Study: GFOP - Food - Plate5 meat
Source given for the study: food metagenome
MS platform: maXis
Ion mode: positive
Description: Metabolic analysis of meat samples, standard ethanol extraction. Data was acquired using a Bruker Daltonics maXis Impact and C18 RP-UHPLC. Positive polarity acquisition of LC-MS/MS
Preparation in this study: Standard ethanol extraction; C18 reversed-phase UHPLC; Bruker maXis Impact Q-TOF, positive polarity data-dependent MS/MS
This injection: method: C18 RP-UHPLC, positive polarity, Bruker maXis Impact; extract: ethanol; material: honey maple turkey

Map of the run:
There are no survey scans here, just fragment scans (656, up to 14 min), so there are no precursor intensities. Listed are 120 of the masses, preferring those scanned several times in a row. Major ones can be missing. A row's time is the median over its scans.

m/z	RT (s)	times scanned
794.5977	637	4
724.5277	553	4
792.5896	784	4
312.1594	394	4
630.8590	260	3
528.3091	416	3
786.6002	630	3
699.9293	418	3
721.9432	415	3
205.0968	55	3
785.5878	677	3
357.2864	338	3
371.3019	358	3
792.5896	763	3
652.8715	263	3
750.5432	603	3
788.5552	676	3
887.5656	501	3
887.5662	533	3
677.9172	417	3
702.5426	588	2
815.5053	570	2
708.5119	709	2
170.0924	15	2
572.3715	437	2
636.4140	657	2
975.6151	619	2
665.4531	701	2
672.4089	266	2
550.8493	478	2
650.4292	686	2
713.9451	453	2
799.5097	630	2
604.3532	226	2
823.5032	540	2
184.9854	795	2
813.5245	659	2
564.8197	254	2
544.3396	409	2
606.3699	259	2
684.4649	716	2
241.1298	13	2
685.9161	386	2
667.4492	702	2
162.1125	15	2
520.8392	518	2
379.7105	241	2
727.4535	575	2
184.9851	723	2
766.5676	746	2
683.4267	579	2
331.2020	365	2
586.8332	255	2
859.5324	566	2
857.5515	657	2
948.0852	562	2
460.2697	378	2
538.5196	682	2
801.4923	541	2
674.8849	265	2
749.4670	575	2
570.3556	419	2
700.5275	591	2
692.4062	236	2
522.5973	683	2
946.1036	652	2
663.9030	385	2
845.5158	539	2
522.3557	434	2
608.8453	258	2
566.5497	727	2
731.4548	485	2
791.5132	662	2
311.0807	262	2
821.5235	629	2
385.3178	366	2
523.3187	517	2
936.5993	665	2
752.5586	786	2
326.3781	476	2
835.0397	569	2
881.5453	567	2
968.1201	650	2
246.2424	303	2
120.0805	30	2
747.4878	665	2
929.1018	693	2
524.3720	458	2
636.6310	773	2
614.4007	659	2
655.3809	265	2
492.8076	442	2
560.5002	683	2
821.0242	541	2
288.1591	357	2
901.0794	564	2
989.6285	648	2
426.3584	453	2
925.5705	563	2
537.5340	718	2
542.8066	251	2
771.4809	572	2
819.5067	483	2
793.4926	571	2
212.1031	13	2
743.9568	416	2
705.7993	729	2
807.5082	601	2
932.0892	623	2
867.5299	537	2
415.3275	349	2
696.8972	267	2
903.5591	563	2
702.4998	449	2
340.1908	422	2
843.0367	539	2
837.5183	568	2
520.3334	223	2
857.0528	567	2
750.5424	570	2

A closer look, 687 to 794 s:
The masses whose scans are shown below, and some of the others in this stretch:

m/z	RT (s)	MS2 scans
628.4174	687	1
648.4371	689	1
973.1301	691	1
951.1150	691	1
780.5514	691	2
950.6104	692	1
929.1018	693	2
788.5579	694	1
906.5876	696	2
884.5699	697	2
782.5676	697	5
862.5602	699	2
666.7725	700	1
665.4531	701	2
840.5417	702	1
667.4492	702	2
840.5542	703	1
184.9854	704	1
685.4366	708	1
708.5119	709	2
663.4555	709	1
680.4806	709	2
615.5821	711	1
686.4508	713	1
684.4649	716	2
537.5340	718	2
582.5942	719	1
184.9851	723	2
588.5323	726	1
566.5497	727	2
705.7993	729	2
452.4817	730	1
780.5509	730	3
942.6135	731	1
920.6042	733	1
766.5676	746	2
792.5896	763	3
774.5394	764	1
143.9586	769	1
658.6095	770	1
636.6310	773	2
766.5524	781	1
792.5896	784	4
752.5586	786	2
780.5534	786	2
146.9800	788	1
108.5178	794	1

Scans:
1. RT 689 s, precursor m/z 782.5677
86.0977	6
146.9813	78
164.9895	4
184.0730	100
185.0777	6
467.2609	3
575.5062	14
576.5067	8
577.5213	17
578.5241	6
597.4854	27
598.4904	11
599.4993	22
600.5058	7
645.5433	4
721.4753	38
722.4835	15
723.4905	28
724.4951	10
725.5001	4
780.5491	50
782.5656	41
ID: Tentative composition C42H82NNaO8P+. Class: Glycerophospholipids.

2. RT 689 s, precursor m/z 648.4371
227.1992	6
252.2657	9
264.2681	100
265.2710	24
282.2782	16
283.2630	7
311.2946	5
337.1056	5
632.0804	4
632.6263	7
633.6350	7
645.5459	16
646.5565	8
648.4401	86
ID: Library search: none. Tentative formulas, best first: C37H63NO6P+, score 0.10.

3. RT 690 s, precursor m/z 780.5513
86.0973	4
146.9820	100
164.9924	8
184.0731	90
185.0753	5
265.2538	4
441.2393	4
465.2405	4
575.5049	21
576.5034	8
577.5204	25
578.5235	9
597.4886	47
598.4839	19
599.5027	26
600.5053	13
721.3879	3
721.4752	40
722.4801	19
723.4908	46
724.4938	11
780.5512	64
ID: Composition C42H80NNaO8P+; not identified further. Class: Glycerophospholipids.

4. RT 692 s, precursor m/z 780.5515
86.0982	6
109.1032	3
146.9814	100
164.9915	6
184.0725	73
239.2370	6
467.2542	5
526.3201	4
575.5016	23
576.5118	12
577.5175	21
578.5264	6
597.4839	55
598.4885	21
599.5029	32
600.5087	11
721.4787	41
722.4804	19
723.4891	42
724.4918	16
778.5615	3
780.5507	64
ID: Composition C42H80NNaO8P+; not identified further. Class: Glycerophospholipids.

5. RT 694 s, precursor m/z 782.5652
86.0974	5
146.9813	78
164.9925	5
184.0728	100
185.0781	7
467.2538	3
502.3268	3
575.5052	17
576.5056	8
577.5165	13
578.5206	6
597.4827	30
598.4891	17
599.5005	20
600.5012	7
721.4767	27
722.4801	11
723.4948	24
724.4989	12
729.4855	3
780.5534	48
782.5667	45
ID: Tentative composition C42H82NNaO8P+. Class: Glycerophospholipids.

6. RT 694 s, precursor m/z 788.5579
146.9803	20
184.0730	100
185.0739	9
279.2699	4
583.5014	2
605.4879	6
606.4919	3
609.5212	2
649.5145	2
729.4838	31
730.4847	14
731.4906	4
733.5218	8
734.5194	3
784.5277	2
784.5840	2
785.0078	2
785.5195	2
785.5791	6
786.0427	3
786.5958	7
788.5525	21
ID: Tentative composition C44H80NNaO7P+. Class: Glycerophospholipids.

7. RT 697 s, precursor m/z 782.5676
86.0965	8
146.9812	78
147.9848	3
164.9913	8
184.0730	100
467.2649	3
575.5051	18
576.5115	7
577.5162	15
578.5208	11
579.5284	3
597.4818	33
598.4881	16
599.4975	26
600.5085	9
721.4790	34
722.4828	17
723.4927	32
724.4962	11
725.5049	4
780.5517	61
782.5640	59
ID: Tentative composition C42H82NNaO8P+. Class: Glycerophospholipids.

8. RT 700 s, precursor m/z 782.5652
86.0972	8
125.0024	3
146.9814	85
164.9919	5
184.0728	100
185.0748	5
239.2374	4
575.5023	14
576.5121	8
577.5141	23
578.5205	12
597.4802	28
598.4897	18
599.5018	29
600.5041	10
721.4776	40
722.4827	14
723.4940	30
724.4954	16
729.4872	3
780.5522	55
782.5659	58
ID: Tentative composition C42H82NNaO8P+. Class: Glycerophospholipids.

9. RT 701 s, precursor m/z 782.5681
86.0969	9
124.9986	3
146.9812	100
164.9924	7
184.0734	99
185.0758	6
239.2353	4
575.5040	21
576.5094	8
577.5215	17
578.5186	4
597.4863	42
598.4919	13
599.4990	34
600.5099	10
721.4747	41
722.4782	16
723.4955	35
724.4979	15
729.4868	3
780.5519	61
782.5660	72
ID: Tentative composition C42H82NNaO8P+. Class: Glycerophospholipids.

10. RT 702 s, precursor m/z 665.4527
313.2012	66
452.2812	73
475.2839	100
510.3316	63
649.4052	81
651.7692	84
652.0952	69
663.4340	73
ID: Tentative composition C42H64O4P+. What was isolated is the M+2 isotope of that ion.

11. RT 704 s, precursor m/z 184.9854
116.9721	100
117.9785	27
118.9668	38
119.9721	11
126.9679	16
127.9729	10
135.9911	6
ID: Reads as inorganic or metal-containing ion.

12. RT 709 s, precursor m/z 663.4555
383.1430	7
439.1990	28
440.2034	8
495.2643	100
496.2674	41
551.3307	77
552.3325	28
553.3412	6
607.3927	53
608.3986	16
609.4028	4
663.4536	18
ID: [M+H]+, C42H63O4P, CC(C)(C)c1ccc(OP(=O)(Oc2ccc(C(C)(C)C)cc2C(C)(C)C)Oc2ccc(C(C)(C)C)cc2C(C)(C)C)c(C(C)(C)C)c1, Tris(2,4-di-tert-butylphenyl)phosphate [level 2]. (Organic acids and derivatives / Organic phosphoric acids and derivatives)

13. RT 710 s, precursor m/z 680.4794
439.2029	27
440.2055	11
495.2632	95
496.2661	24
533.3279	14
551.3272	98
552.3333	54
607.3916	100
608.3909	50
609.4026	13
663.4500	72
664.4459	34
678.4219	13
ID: Elutes with scan 12, and the two masses fit one molecule, C42H63O4P, as [M+H]+ there and [M+NH4]+ here. So this ion is probably C42H67NO4P+.

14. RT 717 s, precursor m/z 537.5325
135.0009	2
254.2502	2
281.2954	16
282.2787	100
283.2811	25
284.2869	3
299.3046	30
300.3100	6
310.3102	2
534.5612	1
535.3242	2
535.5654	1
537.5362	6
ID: [M+H]+ of C34H68N2O2; a weak lead is N-[2-(hexadecanoylamino)ethyl]hexadecanamide, CCCCCCCCCCCCCCCC(=O)NCCNC(=O)CCCCCCCCCCCCCCC or something close to it. Class: Fatty Acyls.

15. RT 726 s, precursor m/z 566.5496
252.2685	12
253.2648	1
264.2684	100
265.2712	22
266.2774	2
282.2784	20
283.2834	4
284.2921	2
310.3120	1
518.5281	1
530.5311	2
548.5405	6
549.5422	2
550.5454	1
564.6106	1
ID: The fragments point to ceramide: Cer 18:1;O2/18:0, C36H71NO3, [M+H]+.

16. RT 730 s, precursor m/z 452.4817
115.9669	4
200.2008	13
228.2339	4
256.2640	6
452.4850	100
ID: Likely formula C30H61NO ([M+H]+, ion C30H62NO+). Class: Fatty Acyls.
Candidates for C30H61NO [M+H]+, with the chance of each: N-octadecyldodecanamide, CCCCCCCCCCCCCCCCCCNC(=O)CCCCCCCCCCC 45% | N-hexadecyltetradecanamide, CCCCCCCCCCCCCCCCNC(=O)CCCCCCCCCCCCC 4% | 2-decyl-3-methylnonadecanamide, CCCCCCCCCCCCCCCCC(C)C(CCCCCCCCCC)C(N)=O 3% | not listed 48%

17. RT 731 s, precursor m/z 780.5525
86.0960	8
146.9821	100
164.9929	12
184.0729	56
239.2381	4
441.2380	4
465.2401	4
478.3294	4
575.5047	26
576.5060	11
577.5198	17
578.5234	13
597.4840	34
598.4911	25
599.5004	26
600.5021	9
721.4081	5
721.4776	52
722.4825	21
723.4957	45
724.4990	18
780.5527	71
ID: Composition C42H80NNaO8P+; not identified further. Class: Glycerophospholipids.

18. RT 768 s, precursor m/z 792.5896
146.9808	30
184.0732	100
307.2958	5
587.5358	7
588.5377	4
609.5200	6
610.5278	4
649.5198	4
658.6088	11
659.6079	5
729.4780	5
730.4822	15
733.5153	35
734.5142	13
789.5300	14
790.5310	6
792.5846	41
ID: Precursor ion composition C44H84NNaO7P+; no structure assigned.

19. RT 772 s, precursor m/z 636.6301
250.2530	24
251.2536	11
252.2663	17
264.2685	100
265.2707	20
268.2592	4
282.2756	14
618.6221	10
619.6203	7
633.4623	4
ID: Likely formula C41H81NO3 ([M+H]+, ion C41H82NO3+). Class: Sphingolipids. A better scan would help confirm this.

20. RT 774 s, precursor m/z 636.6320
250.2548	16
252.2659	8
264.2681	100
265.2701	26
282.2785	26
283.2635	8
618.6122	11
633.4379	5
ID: Level 3: Cer 18:1;O2/23:0 | C41H81NO3 | [M+H]+.

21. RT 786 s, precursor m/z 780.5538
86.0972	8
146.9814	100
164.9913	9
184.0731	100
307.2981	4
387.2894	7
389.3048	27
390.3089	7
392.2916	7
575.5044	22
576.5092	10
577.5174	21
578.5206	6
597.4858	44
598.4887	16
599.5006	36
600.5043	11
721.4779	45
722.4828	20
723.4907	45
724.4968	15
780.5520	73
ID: Composition C42H80NNaO8P+; not identified further. Class: Glycerophospholipids.

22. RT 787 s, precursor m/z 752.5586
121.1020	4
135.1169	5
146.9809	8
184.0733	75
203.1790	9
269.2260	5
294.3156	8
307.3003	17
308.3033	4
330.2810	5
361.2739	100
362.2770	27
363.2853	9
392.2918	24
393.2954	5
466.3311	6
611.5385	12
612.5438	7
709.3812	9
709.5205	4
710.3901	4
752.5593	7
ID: Composition C43H79NO7P+; not identified further. Class: Glycerophospholipids.

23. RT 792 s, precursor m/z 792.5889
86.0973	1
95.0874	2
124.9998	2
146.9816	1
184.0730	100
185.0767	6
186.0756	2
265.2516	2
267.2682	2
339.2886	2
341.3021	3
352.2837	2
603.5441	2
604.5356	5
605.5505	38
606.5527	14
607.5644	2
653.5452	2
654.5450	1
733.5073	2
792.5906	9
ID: [M+H]+ of PC O-38:6, C46H82NO7P (rule-based lipid annotation).

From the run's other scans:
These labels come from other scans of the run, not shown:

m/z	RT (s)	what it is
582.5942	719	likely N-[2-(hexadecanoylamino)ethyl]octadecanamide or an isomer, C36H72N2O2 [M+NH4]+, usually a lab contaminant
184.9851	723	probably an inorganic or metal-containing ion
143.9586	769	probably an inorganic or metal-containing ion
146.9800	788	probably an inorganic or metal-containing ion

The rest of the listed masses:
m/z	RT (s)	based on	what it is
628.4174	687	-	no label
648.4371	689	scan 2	no label
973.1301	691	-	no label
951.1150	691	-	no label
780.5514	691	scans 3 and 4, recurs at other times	C42H80NNaO8P+ (perhaps background, or a peak's tail)
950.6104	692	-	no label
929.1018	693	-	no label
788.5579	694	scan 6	tentatively C44H80NNaO7P+
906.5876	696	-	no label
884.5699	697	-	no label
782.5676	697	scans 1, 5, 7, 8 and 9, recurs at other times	tentatively C42H82NNaO8P+ (perhaps background, or a peak's tail)
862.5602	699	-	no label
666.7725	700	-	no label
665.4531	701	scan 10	perhaps an isotope peak of C42H64O4P+
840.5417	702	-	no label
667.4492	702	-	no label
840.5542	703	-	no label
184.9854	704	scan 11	probably an inorganic or metal-containing ion
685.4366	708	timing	probably [M+Na]+ of the molecule that gives 663.4555 (putatively Tris(2,4-di-tert-butylphenyl)phosphate), usually a lab contaminant
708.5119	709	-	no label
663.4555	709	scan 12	putatively Tris(2,4-di-tert-butylphenyl)phosphate, C42H63O4P [M+H]+, usually a lab contaminant
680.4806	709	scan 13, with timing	probably [M+NH4]+ of the molecule that gives 663.4555 (putatively Tris(2,4-di-tert-butylphenyl)phosphate), usually a lab contaminant
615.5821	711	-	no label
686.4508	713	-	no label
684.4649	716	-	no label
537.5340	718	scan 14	tentatively N-[2-(hexadecanoylamino)ethyl]hexadecanamide or an isomer, C34H68N2O2 [M+H]+, usually a lab contaminant
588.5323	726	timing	probably [M+Na]+ of the molecule that gives 566.5497 (Cer 18:1;O2/18:0)
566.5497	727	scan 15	Cer 18:1;O2/18:0, C36H71NO3 [M+H]+
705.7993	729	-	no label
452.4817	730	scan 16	probably C30H61NO [M+H]+
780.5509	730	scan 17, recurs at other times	C42H80NNaO8P+ (perhaps background, or a peak's tail)
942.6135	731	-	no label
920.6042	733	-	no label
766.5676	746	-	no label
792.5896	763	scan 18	C44H84NNaO7P+
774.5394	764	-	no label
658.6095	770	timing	probably [M+Na]+ of the molecule that gives 636.6310 (Cer 18:1;O2/23:0)
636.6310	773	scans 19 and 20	Cer 18:1;O2/23:0, C41H81NO3 [M+H]+
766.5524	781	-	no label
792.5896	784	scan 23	PC O-38:6, C46H82NO7P [M+H]+
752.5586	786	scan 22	C43H79NO7P+
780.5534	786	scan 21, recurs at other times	C42H80NNaO8P+ (perhaps background, or a peak's tail)
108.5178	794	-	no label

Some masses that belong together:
- At 709 s, 3 masses probably come from one molecule, putatively Tris(2,4-di-tert-butylphenyl)phosphate (C42H63O4P), usually a lab contaminant: 663.4555 [M+H]+, 685.4366 [M+Na]+ and 680.4806 [M+NH4]+.
- At 727 s, 2 masses probably come from one molecule, Cer 18:1;O2/18:0 (C36H71NO3): 566.5497 [M+H]+ and 588.5323 [M+Na]+.
- At 773 s, 2 masses probably come from one molecule, Cer 18:1;O2/23:0 (C41H81NO3): 636.6310 [M+H]+ and 658.6095 [M+Na]+.